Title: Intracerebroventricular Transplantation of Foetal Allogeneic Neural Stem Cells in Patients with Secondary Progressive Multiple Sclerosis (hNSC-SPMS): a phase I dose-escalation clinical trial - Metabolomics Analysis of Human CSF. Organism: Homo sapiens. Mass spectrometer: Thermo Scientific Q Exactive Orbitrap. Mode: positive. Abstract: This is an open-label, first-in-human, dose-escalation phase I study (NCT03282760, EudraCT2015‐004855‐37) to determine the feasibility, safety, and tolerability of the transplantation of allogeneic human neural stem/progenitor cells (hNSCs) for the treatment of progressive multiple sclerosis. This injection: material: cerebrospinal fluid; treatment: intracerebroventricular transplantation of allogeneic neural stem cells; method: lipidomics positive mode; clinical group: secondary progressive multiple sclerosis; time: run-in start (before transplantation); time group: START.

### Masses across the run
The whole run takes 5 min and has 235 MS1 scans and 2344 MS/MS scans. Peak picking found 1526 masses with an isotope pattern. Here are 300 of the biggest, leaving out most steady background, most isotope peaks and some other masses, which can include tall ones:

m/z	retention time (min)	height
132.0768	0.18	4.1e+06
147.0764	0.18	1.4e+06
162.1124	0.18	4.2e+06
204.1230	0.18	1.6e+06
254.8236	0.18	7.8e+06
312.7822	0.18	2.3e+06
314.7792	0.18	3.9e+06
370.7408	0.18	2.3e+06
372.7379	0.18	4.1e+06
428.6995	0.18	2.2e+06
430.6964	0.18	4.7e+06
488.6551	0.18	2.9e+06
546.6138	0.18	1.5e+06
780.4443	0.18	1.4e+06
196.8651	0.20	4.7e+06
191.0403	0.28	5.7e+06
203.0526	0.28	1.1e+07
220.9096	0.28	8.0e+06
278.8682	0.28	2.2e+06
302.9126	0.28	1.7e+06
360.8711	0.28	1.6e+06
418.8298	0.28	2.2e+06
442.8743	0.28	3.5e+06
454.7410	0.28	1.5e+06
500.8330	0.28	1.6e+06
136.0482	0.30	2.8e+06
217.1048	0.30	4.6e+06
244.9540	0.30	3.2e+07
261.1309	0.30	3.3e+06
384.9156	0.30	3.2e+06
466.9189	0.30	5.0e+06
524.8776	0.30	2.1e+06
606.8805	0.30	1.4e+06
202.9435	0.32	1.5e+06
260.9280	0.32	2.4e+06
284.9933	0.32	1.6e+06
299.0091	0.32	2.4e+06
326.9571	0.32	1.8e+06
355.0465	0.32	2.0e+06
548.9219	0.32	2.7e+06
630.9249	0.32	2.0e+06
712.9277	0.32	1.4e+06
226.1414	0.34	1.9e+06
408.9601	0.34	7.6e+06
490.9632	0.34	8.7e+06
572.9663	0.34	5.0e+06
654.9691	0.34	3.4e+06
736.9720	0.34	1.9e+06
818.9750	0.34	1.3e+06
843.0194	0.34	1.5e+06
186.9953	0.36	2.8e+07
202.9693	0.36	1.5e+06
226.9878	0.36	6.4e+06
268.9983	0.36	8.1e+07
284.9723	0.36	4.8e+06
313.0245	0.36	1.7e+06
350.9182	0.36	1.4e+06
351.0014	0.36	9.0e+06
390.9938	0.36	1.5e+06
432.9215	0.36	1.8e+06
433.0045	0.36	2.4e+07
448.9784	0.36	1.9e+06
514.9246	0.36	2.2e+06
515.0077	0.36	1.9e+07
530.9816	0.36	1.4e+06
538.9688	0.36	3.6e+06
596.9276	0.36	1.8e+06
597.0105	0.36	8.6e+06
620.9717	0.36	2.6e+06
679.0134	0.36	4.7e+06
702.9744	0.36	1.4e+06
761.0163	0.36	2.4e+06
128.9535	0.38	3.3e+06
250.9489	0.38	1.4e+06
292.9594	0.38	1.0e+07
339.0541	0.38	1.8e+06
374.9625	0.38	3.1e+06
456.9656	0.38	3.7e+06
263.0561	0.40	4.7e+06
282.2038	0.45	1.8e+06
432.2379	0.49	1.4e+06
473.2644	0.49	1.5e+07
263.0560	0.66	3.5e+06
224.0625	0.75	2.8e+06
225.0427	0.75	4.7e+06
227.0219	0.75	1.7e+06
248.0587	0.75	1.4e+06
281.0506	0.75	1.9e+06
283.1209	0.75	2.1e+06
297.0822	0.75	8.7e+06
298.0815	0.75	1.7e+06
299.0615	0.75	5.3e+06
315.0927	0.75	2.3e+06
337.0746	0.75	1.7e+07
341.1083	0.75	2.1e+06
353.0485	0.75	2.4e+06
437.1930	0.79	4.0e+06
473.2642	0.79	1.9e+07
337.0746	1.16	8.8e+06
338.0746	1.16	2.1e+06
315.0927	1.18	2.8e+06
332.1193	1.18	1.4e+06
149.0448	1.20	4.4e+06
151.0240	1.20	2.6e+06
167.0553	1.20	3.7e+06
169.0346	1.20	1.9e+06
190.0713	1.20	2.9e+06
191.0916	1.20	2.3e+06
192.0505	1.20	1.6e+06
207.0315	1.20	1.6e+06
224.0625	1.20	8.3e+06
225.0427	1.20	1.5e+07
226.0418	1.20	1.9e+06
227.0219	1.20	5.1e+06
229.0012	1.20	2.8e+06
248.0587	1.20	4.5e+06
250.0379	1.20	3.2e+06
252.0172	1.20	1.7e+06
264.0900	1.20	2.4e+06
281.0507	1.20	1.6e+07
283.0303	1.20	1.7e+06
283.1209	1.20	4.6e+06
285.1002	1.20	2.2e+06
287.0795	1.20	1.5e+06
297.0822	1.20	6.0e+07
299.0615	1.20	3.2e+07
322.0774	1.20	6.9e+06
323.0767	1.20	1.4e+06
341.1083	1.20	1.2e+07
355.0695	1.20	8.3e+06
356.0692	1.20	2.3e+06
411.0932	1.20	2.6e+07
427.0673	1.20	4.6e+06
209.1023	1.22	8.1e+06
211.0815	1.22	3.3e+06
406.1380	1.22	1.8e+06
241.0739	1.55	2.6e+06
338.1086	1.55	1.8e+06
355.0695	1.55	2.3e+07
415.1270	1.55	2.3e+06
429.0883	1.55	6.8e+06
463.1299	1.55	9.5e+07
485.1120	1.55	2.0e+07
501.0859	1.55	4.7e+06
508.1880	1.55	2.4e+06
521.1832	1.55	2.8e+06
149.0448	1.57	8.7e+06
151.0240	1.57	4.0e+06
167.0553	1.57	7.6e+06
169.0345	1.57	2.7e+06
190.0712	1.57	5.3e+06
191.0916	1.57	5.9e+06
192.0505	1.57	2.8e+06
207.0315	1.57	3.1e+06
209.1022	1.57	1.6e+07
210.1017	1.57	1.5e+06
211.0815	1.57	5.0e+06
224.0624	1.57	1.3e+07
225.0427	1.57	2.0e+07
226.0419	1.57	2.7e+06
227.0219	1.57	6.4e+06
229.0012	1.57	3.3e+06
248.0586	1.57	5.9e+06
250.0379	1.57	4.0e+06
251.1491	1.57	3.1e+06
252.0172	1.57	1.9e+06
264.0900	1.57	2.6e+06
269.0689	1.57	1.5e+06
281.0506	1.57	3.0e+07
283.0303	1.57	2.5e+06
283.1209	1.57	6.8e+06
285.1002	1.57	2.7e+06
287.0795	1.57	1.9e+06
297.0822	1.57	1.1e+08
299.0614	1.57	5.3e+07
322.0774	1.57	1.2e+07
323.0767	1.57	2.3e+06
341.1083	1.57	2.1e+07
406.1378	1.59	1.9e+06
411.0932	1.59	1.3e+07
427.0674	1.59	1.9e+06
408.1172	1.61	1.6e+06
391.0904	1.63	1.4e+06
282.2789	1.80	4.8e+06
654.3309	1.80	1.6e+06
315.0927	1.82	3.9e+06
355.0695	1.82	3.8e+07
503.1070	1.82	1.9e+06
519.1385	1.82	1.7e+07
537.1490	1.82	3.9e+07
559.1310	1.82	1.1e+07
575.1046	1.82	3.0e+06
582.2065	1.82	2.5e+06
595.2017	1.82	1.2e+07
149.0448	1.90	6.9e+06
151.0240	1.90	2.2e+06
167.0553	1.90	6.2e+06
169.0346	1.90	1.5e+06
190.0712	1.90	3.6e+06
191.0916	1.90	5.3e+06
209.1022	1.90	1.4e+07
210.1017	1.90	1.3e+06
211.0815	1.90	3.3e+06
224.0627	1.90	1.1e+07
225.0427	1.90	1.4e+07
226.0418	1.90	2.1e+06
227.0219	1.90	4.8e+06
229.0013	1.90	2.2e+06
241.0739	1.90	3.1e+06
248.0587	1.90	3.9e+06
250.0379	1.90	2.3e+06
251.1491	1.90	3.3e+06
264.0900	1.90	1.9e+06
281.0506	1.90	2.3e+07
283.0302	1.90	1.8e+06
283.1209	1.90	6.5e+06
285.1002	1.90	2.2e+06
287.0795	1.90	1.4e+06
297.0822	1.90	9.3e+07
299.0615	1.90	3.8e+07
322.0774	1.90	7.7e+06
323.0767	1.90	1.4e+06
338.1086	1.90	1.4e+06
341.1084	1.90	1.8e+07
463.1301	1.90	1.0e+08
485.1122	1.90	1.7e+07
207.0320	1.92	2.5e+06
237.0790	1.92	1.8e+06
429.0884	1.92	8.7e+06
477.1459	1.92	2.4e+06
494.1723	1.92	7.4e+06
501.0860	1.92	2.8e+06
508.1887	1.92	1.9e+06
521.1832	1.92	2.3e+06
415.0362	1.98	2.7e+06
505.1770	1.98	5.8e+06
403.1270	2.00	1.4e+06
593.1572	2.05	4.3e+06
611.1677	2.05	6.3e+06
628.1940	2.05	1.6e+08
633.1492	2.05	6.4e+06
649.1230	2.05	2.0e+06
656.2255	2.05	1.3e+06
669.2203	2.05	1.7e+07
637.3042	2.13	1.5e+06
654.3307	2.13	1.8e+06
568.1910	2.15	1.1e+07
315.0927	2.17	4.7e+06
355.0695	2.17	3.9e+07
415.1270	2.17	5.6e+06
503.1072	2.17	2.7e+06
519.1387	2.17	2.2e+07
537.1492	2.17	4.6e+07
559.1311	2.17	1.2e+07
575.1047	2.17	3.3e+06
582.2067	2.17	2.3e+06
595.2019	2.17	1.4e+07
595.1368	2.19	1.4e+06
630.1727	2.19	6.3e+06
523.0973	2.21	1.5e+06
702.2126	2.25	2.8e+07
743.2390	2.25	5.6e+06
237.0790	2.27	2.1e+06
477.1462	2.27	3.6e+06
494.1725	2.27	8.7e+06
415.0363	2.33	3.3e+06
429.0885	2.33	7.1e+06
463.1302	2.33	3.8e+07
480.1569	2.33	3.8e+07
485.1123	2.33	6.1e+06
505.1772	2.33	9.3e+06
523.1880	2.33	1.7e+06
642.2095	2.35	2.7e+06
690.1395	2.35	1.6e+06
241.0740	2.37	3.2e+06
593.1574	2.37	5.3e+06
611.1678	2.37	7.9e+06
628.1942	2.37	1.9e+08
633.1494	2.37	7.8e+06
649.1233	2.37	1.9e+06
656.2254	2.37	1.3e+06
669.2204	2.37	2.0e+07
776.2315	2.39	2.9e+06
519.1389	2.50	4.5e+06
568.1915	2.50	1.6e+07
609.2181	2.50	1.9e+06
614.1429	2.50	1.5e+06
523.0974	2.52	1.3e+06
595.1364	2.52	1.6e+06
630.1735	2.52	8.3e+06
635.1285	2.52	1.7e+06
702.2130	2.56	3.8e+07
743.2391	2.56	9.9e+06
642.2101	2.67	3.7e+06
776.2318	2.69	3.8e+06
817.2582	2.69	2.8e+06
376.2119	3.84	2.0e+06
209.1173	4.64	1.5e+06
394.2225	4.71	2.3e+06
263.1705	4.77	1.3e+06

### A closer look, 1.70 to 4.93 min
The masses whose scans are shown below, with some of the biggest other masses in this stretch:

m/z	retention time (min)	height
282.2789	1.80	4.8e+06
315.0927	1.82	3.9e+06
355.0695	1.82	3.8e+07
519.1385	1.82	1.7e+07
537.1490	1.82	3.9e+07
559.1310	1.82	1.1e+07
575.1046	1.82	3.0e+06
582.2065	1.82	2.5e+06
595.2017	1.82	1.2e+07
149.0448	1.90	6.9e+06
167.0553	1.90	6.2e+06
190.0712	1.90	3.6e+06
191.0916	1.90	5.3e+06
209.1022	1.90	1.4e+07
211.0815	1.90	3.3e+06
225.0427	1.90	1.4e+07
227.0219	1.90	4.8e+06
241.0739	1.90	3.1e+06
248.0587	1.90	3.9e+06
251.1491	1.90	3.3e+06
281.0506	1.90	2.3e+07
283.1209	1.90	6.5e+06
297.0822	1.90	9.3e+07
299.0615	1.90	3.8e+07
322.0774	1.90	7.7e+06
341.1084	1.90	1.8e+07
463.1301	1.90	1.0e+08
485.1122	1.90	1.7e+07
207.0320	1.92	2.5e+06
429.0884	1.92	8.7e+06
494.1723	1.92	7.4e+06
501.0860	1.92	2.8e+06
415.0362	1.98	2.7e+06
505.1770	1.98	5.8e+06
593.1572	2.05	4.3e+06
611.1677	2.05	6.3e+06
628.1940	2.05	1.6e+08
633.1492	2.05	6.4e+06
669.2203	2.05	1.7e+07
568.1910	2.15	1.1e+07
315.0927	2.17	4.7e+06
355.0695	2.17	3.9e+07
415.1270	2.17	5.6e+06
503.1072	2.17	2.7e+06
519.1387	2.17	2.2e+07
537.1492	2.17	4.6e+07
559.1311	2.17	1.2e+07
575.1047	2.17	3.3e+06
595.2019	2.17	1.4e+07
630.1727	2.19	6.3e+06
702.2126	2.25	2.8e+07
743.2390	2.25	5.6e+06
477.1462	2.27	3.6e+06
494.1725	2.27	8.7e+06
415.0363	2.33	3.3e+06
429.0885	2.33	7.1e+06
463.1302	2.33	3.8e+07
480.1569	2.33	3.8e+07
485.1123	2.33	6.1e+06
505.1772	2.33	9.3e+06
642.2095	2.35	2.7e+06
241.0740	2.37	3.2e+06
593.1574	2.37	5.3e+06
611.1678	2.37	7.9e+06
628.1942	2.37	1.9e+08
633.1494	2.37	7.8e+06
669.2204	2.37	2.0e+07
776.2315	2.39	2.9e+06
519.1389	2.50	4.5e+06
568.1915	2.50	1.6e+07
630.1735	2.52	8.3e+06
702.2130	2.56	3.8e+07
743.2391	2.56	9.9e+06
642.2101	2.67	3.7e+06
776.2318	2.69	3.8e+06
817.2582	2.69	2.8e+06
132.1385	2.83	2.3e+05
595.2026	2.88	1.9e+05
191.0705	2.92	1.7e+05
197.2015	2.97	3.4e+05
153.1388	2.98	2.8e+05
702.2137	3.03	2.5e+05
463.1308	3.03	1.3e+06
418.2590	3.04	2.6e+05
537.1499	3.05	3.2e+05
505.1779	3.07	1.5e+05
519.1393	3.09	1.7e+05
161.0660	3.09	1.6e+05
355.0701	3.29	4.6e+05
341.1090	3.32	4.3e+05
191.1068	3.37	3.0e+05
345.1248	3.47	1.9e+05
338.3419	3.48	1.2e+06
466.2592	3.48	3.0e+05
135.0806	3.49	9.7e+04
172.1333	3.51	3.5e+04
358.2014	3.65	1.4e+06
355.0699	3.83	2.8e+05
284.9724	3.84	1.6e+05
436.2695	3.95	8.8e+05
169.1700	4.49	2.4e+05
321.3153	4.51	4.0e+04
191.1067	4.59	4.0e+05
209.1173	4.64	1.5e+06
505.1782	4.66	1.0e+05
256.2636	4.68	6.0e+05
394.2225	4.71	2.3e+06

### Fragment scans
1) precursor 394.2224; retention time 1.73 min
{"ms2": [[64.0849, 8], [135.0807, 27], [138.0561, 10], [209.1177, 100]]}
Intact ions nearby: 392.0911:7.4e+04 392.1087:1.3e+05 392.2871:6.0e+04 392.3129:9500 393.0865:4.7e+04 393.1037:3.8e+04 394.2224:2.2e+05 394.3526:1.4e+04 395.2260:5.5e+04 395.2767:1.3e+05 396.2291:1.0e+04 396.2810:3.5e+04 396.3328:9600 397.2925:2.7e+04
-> Bisphenol A bis(2,3-dihydroxypropyl) ether, CC(C)(c1ccc(OCC(O)CO)cc1)c1ccc(OCC(O)CO)cc1; C21H28O6, [M+NH4]+. No standard was run. Likely class: Benzene and substituted derivatives.
Annotated peaks:
- 135.0807: C9H11O+
- 209.1177: C12H17O3+ (*C(C)(C)c1ccc(OCC(O)CO)cc1)
Structure candidates for C21H28O6 [M+NH4]+, most likely first:
- Bisphenol A bis(2,3-dihydroxypropyl) ether, CC(C)(c1ccc(OCC(O)CO)cc1)c1ccc(OCC(O)CO)cc1 0.90
- other 0.10

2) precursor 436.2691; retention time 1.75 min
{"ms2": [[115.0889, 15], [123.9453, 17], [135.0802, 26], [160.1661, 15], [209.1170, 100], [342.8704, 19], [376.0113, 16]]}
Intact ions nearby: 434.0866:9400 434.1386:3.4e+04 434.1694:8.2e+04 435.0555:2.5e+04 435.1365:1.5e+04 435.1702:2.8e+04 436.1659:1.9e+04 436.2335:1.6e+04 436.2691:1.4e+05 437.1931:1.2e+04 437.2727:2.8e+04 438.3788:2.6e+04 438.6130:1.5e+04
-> Likely CC(C)OCC(O)COc1ccc(C(C)(C)c2ccc(OCC(O)CO)cc2)cc1 (C24H34O6, [M+NH4]+). Likely class: Benzene and substituted derivatives. This scan alone may not settle the call.
Annotated peaks:
- 135.0802: C9H11O+
- 209.1170: C12H17O3+
Structure candidates for C24H34O6 [M+NH4]+, most likely first:
- CC(C)OCC(O)COc1ccc(C(C)(C)c2ccc(OCC(O)CO)cc2)cc1 0.73
- other 0.27

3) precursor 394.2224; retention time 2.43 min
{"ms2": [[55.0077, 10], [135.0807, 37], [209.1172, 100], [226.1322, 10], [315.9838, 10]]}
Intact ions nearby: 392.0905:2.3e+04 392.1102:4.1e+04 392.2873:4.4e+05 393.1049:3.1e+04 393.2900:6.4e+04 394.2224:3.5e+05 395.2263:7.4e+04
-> Bisphenol A bis(2,3-dihydroxypropyl) ether, CC(C)(c1ccc(OCC(O)CO)cc1)c1ccc(OCC(O)CO)cc1; C21H28O6, [M+NH4]+. No standard was run.
Annotated peaks:
- 135.0807: C9H11O+
- 209.1172: C12H17O3+ (*C(C)(C)c1ccc(OCC(O)CO)cc1)
Structure candidates for C21H28O6 [M+NH4]+, most likely first:
- Bisphenol A bis(2,3-dihydroxypropyl) ether, CC(C)(c1ccc(OCC(O)CO)cc1)c1ccc(OCC(O)CO)cc1 0.90
- other 0.10

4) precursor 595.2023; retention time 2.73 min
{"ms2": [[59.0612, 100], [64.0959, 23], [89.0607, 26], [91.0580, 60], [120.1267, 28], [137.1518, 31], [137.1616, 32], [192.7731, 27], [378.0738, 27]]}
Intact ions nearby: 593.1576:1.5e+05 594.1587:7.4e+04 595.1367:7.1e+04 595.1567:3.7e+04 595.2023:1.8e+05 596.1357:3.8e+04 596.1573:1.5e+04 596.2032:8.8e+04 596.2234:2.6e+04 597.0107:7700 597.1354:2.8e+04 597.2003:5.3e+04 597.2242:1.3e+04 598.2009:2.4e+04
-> No confident match or formula.

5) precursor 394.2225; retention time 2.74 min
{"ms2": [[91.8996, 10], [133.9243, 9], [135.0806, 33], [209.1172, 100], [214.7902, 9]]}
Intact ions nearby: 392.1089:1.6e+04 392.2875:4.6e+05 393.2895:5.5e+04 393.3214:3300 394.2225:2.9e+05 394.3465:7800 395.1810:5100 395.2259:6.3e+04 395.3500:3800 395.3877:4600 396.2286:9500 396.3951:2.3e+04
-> Bisphenol A bis(2,3-dihydroxypropyl) ether, CC(C)(c1ccc(OCC(O)CO)cc1)c1ccc(OCC(O)CO)cc1; C21H28O6, [M+NH4]+. No standard was run.
Annotated peaks:
- 135.0806: C9H11O+
- 209.1172: C12H17O3+ (*C(C)(C)c1ccc(OCC(O)CO)cc1)
Structure candidates for C21H28O6 [M+NH4]+, most likely first:
- Bisphenol A bis(2,3-dihydroxypropyl) ether, CC(C)(c1ccc(OCC(O)CO)cc1)c1ccc(OCC(O)CO)cc1 0.90
- other 0.10

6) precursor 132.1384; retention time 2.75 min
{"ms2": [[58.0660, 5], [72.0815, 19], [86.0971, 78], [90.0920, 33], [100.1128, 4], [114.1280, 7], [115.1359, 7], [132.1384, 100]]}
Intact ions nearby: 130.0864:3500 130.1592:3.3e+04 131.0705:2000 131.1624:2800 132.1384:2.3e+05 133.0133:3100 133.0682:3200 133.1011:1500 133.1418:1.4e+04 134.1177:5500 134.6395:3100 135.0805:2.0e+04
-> Ion formula C7H18NO+; adduct and structure open. Likely class: Organonitrogen compounds.
Annotated peaks:
- 58.0660: C3H8N+ loss of C4H10O
- 72.0815: C4H10N+ loss of C3H8O
- 86.0971: C5H12N+ loss of C2H6O
- 90.0920: C4H12NO+ loss of C3H6
- 100.1128: C6H14N+ loss of CH4O
- 114.1280: C7H16N+ loss of H2O
- 132.1384: C7H18NO+ (precursor)

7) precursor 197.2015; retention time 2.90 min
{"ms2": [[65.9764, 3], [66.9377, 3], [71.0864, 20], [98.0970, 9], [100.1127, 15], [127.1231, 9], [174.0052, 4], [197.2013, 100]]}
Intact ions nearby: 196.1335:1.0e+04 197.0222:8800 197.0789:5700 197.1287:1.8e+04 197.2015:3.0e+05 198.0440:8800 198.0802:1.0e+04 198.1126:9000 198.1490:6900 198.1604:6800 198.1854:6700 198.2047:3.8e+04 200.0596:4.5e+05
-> Ion formula C12H25N2+; adduct and structure open.
Annotated peaks:
- 71.0864: C5H11+
- 98.0970: C6H12N+ loss of C6H13N
- 100.1127: C6H14N+ loss of C6H11N
- 127.1231: C7H15N2+ loss of C5H10
- 197.2013: C12H25N2+ (precursor)

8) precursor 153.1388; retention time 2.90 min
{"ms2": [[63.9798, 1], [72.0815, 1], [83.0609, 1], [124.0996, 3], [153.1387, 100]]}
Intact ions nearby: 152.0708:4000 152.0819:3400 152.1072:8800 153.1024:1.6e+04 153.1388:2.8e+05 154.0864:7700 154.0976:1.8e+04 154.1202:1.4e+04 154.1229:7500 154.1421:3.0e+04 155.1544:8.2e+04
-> Ion formula C9H17N2+; adduct and structure open.
Annotated peaks:
- 72.0815: C4H10N+ loss of C5H7N
- 83.0609: C4H7N2+ loss of C5H10
- 153.1387: C9H17N2+ (precursor)

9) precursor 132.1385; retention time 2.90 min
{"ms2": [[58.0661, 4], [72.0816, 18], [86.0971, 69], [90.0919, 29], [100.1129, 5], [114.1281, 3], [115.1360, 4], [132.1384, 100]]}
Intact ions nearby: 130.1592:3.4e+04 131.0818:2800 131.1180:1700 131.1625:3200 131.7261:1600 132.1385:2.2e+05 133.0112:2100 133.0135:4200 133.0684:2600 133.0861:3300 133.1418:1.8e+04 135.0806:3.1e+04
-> Ion formula C7H18NO+; adduct and structure open.
Annotated peaks:
- 58.0661: C3H8N+ loss of C4H10O
- 72.0816: C4H10N+ loss of C3H8O
- 86.0971: C5H12N+ loss of C2H6O
- 90.0919: C4H12NO+ loss of C3H6
- 100.1129: C6H14N+ loss of CH4O
- 114.1281: C7H16N+ loss of H2O
- 132.1384: C7H18NO+ (precursor)

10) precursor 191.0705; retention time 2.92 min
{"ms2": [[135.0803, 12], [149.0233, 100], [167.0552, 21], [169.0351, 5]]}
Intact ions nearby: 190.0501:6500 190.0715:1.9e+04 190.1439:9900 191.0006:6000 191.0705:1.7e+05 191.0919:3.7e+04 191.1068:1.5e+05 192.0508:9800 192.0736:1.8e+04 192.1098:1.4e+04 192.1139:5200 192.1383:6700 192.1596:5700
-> Ion formula C11H11O3+; adduct and structure open.
Annotated peaks:
- 135.0803: C9H11O+ loss of C2O2
- 149.0233: C8H5O3+ loss of C3H6
Structure candidates for C11H12O4 [M+H-H2O]+, most likely first:
- 2-propoxycarbonylbenzoic acid, CCCOC(=O)c1ccccc1C(=O)O 0.40
- other 0.60

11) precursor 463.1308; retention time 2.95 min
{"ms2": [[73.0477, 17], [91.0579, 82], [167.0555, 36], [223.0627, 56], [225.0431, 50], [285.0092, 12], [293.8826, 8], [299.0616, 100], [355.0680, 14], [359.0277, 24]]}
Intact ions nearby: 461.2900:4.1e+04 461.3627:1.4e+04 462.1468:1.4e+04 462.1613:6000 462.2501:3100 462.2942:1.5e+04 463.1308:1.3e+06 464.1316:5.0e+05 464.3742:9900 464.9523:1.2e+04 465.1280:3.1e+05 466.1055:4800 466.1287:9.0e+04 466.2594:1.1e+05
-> Reads as siloxane background ion.

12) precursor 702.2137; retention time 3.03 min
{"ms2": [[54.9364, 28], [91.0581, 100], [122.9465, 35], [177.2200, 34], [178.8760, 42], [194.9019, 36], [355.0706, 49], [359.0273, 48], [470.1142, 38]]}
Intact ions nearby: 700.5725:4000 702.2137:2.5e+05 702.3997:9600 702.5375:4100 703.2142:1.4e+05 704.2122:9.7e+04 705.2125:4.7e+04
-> Reads as siloxane background ion. This scan alone may not settle the call.

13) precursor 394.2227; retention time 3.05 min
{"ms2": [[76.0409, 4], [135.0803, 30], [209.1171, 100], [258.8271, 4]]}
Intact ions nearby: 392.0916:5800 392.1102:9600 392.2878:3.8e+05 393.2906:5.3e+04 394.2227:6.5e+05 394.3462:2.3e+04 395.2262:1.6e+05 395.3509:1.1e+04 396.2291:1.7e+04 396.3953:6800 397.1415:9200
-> Bisphenol A bis(2,3-dihydroxypropyl) ether, CC(C)(c1ccc(OCC(O)CO)cc1)c1ccc(OCC(O)CO)cc1; C21H28O6, [M+NH4]+. No standard was run.
Annotated peaks:
- 135.0803: C9H11O+
- 209.1171: C12H17O3+ (*C(C)(C)c1ccc(OCC(O)CO)cc1)
Structure candidates for C21H28O6 [M+NH4]+, most likely first:
- Bisphenol A bis(2,3-dihydroxypropyl) ether, CC(C)(c1ccc(OCC(O)CO)cc1)c1ccc(OCC(O)CO)cc1 0.90
- other 0.10

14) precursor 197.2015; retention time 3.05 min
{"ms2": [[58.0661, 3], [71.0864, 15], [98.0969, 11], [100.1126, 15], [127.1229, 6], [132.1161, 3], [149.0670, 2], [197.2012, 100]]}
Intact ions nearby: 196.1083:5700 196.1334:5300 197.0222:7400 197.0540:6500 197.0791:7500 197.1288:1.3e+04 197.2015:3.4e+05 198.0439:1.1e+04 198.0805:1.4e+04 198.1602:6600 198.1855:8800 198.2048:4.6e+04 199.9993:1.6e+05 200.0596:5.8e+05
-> Ion formula C12H25N2+; adduct and structure open.
Annotated peaks:
- 58.0661: C3H8N+
- 71.0864: C5H11+
- 98.0969: C6H12N+ loss of C6H13N
- 100.1126: C6H14N+ loss of C6H11N
- 127.1229: C7H15N2+ loss of C5H10
- 197.2012: C12H25N2+ (precursor)

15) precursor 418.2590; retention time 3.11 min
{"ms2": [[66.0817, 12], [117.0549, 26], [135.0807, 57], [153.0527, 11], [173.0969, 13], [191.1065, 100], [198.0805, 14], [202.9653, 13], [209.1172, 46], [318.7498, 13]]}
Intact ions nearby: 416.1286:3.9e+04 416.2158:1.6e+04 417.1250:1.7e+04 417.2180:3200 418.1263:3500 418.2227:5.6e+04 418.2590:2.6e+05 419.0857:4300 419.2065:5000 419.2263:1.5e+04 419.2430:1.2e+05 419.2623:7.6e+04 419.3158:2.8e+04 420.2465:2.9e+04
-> Ion C24H36NO5+, likely [M+NH4]+ of C24H32O5; structure open. Likely class: Benzene and substituted derivatives.
Annotated peaks:
- 117.0549: C5H9O3+
- 135.0807: C9H11O+
- 173.0969: C12H13O+
- 191.1065: C12H15O2+
- 209.1172: C12H17O3+
Structure candidates for C24H32O5 [M+NH4]+, most likely first:
- CCCOCC(O)COc1ccc(C(C)(C)c2ccc(OCC3CO3)cc2)cc1 0.27
- CC(C)OCC(O)COc1ccc(C(C)(C)c2ccc(OCC3CO3)cc2)cc1 (in silico) 0.16
- other 0.57

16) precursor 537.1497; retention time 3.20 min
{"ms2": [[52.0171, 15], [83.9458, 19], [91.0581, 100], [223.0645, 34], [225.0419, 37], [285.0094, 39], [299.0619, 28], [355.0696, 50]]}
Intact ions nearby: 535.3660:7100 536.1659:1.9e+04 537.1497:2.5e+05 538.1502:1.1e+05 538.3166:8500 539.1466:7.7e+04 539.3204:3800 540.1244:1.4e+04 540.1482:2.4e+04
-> Reads as siloxane background ion.

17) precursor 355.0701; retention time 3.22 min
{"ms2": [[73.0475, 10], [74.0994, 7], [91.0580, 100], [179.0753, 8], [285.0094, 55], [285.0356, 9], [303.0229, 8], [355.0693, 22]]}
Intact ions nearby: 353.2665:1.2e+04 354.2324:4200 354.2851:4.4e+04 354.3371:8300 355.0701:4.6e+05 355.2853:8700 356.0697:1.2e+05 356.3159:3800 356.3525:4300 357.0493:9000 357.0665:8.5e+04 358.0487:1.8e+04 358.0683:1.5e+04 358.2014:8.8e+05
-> Reads as siloxane background ion.

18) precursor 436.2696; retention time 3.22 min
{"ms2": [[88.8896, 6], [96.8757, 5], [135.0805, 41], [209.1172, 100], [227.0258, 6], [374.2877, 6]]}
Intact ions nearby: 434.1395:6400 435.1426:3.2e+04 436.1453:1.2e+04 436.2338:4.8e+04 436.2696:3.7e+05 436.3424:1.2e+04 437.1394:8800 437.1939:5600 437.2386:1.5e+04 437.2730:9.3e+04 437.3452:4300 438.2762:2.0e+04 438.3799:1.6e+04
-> Ion formula probably C24H38NO6+.
Annotated peaks:
- 135.0805: C9H11O+
- 209.1172: C12H17O3+

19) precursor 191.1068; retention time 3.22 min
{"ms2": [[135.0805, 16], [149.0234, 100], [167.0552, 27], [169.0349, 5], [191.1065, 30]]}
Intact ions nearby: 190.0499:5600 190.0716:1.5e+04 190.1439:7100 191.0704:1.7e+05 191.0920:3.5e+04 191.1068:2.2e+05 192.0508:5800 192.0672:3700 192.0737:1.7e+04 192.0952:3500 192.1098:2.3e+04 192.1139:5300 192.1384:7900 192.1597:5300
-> Ion formula C12H15O2+; adduct and structure open. Another ion of the same compound would help confirm this. Much of the strong signal is not assigned to this ion.

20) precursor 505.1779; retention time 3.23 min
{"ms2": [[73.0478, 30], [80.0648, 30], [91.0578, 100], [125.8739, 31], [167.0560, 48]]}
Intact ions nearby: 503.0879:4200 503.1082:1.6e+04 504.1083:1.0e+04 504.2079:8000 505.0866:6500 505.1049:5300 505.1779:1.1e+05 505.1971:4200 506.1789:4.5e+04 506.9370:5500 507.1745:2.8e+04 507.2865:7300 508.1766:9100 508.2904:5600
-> Reads as siloxane background ion. This scan alone may not settle the call.

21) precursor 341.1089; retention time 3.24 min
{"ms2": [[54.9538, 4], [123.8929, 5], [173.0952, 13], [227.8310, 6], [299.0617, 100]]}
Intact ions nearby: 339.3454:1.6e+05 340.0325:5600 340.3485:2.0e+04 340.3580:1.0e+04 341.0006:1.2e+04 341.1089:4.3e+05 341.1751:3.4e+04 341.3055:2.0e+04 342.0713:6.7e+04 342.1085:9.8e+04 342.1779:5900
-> Reads as siloxane background ion. This scan alone may not settle the call.

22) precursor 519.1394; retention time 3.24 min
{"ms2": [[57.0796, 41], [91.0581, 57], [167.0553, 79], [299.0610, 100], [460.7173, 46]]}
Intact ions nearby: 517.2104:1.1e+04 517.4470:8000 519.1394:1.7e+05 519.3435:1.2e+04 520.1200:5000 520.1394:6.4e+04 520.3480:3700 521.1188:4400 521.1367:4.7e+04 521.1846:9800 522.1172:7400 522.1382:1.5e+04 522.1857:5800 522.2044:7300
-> Reads as siloxane background ion. This scan alone may not settle the call.

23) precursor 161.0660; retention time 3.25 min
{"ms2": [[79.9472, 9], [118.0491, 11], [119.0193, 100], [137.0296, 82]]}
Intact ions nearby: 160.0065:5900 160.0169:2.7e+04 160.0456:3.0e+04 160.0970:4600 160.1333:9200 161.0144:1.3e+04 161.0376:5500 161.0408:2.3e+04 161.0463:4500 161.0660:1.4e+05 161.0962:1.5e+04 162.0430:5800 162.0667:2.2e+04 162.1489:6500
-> Likely magnesium adduct ion: MgC5H13O4+. This scan alone may not settle the call.

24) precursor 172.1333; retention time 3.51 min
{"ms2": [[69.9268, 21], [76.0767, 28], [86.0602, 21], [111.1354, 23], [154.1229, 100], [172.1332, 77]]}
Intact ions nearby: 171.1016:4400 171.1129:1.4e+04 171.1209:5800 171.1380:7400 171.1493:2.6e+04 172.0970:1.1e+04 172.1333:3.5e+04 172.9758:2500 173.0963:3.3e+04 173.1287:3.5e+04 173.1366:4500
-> Ion formula C9H18NO2+; adduct and structure open.
Annotated peaks:
- 76.0767: C3H10NO+ loss of C6H8O
- 86.0602: C4H8NO+ loss of C5H10O
- 154.1229: C9H16NO+ loss of H2O
- 172.1332: C9H18NO2+ (precursor)
Structure candidates, most likely first:
- 1,4-dimethylcyclohex-3-ene-1-carboxylic acid, CC1=CCC(C)(C(=O)O)CC1 as [M+NH4]+ 0.06
- 1-(2-hydroxy-2-methylbutyl)pyrrolidin-2-one, CCC(C)(O)CN1CCCC1=O as [M+H]+ 0.05
- other 0.89

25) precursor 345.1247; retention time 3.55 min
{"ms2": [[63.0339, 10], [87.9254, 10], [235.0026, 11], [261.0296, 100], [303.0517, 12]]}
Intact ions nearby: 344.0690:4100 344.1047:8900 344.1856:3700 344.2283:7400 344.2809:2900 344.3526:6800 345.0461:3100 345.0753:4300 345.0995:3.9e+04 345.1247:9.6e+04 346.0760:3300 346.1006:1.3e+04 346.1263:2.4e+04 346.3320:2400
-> Formula candidates: C21H17N2O3+, score 0.13.

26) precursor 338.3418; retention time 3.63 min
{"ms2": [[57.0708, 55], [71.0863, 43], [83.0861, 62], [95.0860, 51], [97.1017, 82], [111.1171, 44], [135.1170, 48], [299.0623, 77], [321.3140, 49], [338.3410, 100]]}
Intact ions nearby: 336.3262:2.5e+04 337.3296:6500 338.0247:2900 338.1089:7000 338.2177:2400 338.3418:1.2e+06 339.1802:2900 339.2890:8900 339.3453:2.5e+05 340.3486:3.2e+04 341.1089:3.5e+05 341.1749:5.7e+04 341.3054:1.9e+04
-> Lipid FA 22:1 amide (C22H43NO, [M+H]+); chains and positions are not fixed.
Annotated peaks:
- 57.0708: C4H9+
- 71.0863: C5H11+
- 83.0861: C6H11+
- 95.0860: C7H11+
- 97.1017: C7H13+
- 111.1171: C8H15+
- 135.1170: C10H15+
- 338.3410: C22H44NO+ (precursor)

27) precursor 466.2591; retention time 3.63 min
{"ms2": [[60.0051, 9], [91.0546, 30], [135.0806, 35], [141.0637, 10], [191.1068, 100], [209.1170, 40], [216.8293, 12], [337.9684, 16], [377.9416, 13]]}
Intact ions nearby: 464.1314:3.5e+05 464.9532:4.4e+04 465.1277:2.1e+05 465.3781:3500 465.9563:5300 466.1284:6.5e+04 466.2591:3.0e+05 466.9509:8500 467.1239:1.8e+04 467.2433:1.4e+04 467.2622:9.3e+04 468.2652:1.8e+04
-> Ion C28H36NO5+, likely [M+NH4]+ of C28H32O5; structure open. Likely class: Benzene and substituted derivatives.
Annotated peaks:
- 91.0546: C7H7+
- 135.0806: C9H11O+
- 191.1068: C12H15O2+
- 209.1170: C12H17O3+
Structure candidates for C28H32O5 [M+NH4]+, most likely first:
- CC(C)(c1ccc(OCC(O)COCc2ccccc2)cc1)c1ccc(OCC2CO2)cc1 (in silico) 0.19
- other 0.81

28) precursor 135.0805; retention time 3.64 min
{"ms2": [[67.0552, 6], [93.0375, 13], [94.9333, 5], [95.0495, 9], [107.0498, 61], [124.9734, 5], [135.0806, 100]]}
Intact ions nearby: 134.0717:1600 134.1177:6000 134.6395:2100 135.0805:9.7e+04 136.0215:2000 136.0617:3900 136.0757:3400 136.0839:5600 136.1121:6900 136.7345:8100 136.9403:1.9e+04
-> Ion formula C9H11O+; adduct and structure open.
Annotated peaks:
- 67.0552: C5H7+ loss of C4H4O
- 95.0495: C6H7O+ loss of C3H4
- 107.0498: C7H7O+ loss of C2H4
- 135.0806: C9H11O+ (precursor)
Structure candidates, most likely first:
- 1-phenoxypropan-2-ol, CC(O)COc1ccccc1 as [M+H-H2O]+ 0.15
- anol, CC=Cc1ccc(O)cc1 as [M+H]+ 0.05
- other 0.80

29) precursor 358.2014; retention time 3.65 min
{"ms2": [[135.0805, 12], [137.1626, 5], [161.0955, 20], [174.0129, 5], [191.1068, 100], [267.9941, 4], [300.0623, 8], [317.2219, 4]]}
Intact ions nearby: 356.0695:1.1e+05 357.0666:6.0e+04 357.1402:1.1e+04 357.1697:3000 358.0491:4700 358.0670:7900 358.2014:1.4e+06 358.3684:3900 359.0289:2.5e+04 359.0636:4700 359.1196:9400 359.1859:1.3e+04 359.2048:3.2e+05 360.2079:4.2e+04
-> Ion formula C21H28NO4+; adduct and structure open. Another ion of the same compound would help confirm this.
Annotated peaks:
- 135.0805: C9H11O+
- 191.1068: C12H15O2+

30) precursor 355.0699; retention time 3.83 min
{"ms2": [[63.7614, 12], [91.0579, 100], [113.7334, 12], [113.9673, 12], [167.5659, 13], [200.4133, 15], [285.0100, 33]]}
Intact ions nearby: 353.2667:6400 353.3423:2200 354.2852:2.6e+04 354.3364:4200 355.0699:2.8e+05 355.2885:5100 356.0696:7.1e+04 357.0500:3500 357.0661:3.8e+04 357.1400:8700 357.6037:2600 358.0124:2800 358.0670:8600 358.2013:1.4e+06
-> Reads as siloxane background ion. This scan alone may not settle the call.

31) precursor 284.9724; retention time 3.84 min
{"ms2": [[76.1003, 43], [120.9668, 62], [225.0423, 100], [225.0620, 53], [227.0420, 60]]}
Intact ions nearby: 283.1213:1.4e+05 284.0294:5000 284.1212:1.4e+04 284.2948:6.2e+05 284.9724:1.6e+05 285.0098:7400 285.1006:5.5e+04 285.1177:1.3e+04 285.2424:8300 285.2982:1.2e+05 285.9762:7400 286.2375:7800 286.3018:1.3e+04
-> Reads as siloxane background ion. The spectrum may be mixed.

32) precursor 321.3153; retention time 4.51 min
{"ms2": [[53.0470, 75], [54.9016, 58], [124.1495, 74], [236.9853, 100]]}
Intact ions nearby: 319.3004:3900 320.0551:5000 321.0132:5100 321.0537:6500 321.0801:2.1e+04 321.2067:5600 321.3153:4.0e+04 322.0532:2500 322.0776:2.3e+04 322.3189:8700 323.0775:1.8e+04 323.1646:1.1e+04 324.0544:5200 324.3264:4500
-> Ion formula C22H41O+; adduct and structure open. Another ion of the same compound would help confirm this. Much of the strong signal is not assigned to this ion.

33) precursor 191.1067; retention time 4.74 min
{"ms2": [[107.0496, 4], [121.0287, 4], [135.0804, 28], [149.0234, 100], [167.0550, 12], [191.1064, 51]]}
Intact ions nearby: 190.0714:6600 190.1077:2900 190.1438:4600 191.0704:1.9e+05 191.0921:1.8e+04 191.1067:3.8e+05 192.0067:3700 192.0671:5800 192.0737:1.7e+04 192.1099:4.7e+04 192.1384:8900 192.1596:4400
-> Ion formula C12H15O2+; adduct and structure open. Another ion of the same compound would help confirm this. Much of the strong signal is not assigned to this ion.

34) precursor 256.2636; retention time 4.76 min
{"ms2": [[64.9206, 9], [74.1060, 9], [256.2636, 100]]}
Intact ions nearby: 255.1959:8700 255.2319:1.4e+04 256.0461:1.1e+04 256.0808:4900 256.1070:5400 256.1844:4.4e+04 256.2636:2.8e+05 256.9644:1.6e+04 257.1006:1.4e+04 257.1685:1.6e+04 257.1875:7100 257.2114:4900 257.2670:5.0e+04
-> Ion formula probably C16H34NO+. This scan alone may not settle the call.

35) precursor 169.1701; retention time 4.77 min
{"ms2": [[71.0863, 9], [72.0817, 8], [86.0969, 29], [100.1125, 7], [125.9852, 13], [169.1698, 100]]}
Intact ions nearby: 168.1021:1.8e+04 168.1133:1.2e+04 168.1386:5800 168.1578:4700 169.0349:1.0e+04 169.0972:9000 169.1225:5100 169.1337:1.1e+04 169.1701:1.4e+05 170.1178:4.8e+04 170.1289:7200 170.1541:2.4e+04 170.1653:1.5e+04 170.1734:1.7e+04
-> Ion C10H21N2+, likely [M+H]+ of C10H20N2; structure open.
Annotated peaks:
- 71.0863: C5H11+ loss of C5H10N2
- 72.0817: C4H10N+ loss of C6H11N
- 86.0969: C5H12N+ loss of C5H9N
- 100.1125: C6H14N+ loss of C4H7N
- 169.1698: C10H21N2+ (precursor)
Structure candidates for C10H20N2 [M+H]+, most likely first:
- 4-Piperidinopiperidine, C1CCN(C2CCNCC2)CC1 0.34
- 2-(diethylaminomethyl)-3-methylbutanenitrile, CCN(CC)CC(C#N)C(C)C 0.03
- other 0.63

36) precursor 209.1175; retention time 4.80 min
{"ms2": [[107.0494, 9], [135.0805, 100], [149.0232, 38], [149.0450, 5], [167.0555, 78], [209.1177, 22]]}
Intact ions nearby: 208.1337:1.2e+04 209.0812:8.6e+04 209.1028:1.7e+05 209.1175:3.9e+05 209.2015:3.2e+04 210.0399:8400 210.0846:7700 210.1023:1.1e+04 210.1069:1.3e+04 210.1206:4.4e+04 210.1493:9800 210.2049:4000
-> This mass peaks at the same time as that of scan 1, whose fragments include this mass, so it may be a piece broken off in the ion source. Going by this scan only: Ion formula C12H17O3+; adduct and structure open. Possibly formed in the source.

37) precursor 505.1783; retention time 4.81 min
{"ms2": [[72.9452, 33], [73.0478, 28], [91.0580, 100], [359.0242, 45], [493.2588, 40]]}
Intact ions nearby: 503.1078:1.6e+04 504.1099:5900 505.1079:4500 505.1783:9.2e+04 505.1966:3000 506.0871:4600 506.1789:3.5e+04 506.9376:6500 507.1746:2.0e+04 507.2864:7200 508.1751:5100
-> Reads as siloxane background ion. This scan alone may not settle the call.

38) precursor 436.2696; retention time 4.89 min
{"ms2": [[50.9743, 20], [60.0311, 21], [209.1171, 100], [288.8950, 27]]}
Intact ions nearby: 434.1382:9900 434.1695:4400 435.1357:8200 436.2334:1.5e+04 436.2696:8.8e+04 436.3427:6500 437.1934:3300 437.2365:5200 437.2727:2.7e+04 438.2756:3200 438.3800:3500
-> Ion formula probably C24H38NO6+.
Annotated peaks:
- 209.1171: C12H17O3+

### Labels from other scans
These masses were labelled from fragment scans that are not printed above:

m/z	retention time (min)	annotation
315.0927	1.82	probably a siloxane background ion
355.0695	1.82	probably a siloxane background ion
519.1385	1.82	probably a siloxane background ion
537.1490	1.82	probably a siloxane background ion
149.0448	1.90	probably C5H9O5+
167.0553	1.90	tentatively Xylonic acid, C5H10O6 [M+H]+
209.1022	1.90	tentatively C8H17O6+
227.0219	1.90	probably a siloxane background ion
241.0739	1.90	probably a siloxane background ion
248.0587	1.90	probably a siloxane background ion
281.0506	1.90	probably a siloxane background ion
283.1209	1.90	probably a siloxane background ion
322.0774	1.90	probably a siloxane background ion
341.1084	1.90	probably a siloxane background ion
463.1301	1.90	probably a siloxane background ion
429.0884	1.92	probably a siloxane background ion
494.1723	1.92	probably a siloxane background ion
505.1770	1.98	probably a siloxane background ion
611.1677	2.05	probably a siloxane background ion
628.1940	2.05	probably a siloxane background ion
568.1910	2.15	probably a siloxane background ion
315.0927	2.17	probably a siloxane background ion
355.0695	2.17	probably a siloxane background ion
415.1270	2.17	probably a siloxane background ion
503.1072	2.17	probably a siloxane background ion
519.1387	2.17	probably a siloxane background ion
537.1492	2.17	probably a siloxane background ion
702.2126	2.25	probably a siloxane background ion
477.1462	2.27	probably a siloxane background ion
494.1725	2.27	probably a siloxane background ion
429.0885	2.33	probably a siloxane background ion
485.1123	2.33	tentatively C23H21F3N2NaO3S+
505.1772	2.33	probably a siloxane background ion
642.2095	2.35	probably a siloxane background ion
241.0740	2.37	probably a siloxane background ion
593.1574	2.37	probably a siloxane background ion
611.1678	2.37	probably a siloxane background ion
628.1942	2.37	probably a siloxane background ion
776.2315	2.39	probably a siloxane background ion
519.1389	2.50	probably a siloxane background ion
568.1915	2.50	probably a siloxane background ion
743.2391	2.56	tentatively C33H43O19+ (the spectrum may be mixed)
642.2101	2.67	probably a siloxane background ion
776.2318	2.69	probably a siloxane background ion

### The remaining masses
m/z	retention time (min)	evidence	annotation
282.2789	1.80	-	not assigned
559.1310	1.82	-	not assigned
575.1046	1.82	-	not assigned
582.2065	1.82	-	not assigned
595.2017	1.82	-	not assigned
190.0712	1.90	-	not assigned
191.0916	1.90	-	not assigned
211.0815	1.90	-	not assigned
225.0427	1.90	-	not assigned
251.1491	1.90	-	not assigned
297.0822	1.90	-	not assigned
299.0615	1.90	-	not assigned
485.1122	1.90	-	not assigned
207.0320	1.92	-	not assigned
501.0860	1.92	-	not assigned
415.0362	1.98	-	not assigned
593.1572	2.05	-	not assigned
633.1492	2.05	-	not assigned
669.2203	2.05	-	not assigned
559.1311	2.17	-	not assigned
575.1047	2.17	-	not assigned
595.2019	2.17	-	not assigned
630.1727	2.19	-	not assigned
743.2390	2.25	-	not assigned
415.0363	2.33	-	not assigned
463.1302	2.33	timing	probably [M+H]+ of the molecule that gives 485.1123 (tentatively C23H21F3N2O3S)
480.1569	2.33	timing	probably [M+NH4]+ of the molecule that gives 485.1123 (tentatively C23H21F3N2O3S)
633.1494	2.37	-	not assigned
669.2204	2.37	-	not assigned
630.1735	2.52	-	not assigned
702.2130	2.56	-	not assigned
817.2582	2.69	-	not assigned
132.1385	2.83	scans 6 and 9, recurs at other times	C7H18NO+ (perhaps background, or a peak's tail)
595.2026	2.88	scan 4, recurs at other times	not assigned (perhaps background, or a peak's tail)
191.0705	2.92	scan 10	C11H11O3+
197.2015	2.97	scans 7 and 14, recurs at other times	C12H25N2+ (perhaps background, or a peak's tail)
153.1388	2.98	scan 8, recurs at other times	C9H17N2+ (perhaps background, or a peak's tail)
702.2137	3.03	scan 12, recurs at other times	probably a siloxane background ion (perhaps background, or a peak's tail)
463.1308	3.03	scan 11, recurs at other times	probably a siloxane background ion (perhaps background, or a peak's tail)
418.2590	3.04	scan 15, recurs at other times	probably C24H32O5 [M+NH4]+ (perhaps background, or a peak's tail)
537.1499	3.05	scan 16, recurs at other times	probably a siloxane background ion (perhaps background, or a peak's tail)
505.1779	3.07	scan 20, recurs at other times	probably a siloxane background ion (perhaps background, or a peak's tail)
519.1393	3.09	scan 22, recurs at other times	probably a siloxane background ion (perhaps background, or a peak's tail)
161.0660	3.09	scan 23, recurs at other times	probably a magnesium adduct ion (perhaps background, or a peak's tail)
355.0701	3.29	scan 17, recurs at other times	probably a siloxane background ion (perhaps background, or a peak's tail)
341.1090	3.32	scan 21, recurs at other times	probably a siloxane background ion (perhaps background, or a peak's tail)
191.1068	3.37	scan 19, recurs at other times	probably C12H15O2+ (the spectrum may be mixed) (perhaps background, or a peak's tail)
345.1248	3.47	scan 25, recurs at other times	not assigned (perhaps background, or a peak's tail)
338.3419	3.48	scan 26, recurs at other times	FA 22:1 amide, C22H43NO [M+H]+, usually a lab contaminant (perhaps background, or a peak's tail)
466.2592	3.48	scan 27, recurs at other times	probably C28H32O5 [M+NH4]+ (perhaps background, or a peak's tail)
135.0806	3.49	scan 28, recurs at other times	C9H11O+ (perhaps background, or a peak's tail)
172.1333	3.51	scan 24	C9H18NO2+
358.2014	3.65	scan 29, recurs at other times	probably C21H28NO4+ (perhaps background, or a peak's tail)
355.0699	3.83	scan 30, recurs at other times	probably a siloxane background ion (perhaps background, or a peak's tail)
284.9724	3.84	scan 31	probably a siloxane background ion
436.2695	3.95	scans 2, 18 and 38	likely CC(C)OCC(O)COc1ccc(C(C)(C)c2ccc(OCC(O)CO)cc2)cc1, C24H34O6 [M+NH4]+, usually a lab contaminant
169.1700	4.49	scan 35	probably C10H20N2 [M+H]+
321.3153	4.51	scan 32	probably C22H41O+ (the spectrum may be mixed)
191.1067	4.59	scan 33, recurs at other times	probably C12H15O2+ (the spectrum may be mixed) (perhaps background, or a peak's tail)
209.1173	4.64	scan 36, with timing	C12H17O3+, probably an in-source fragment of the molecule that gives 394.2225 (Bisphenol A bis(2,3-dihydroxypropyl) ether), usually a lab contaminant
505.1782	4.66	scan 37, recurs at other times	probably a siloxane background ion (perhaps background, or a peak's tail)
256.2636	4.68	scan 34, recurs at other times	tentatively C16H34NO+ (perhaps background, or a peak's tail)
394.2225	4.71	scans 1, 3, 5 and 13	Bisphenol A bis(2,3-dihydroxypropyl) ether, C21H28O6 [M+NH4]+, usually a lab contaminant

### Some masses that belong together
- At 2.33 min, 3 masses probably come from one molecule, C23H21F3N2O3S: 485.1123 [M+Na]+, 463.1302 [M+H]+ and 480.1569 [M+NH4]+.
- At 4.71 min, 2 masses probably come from one molecule, Bisphenol A bis(2,3-dihydroxypropyl) ether (C21H28O6), usually a lab contaminant: 394.2225 [M+NH4]+ and 209.1173 fragment.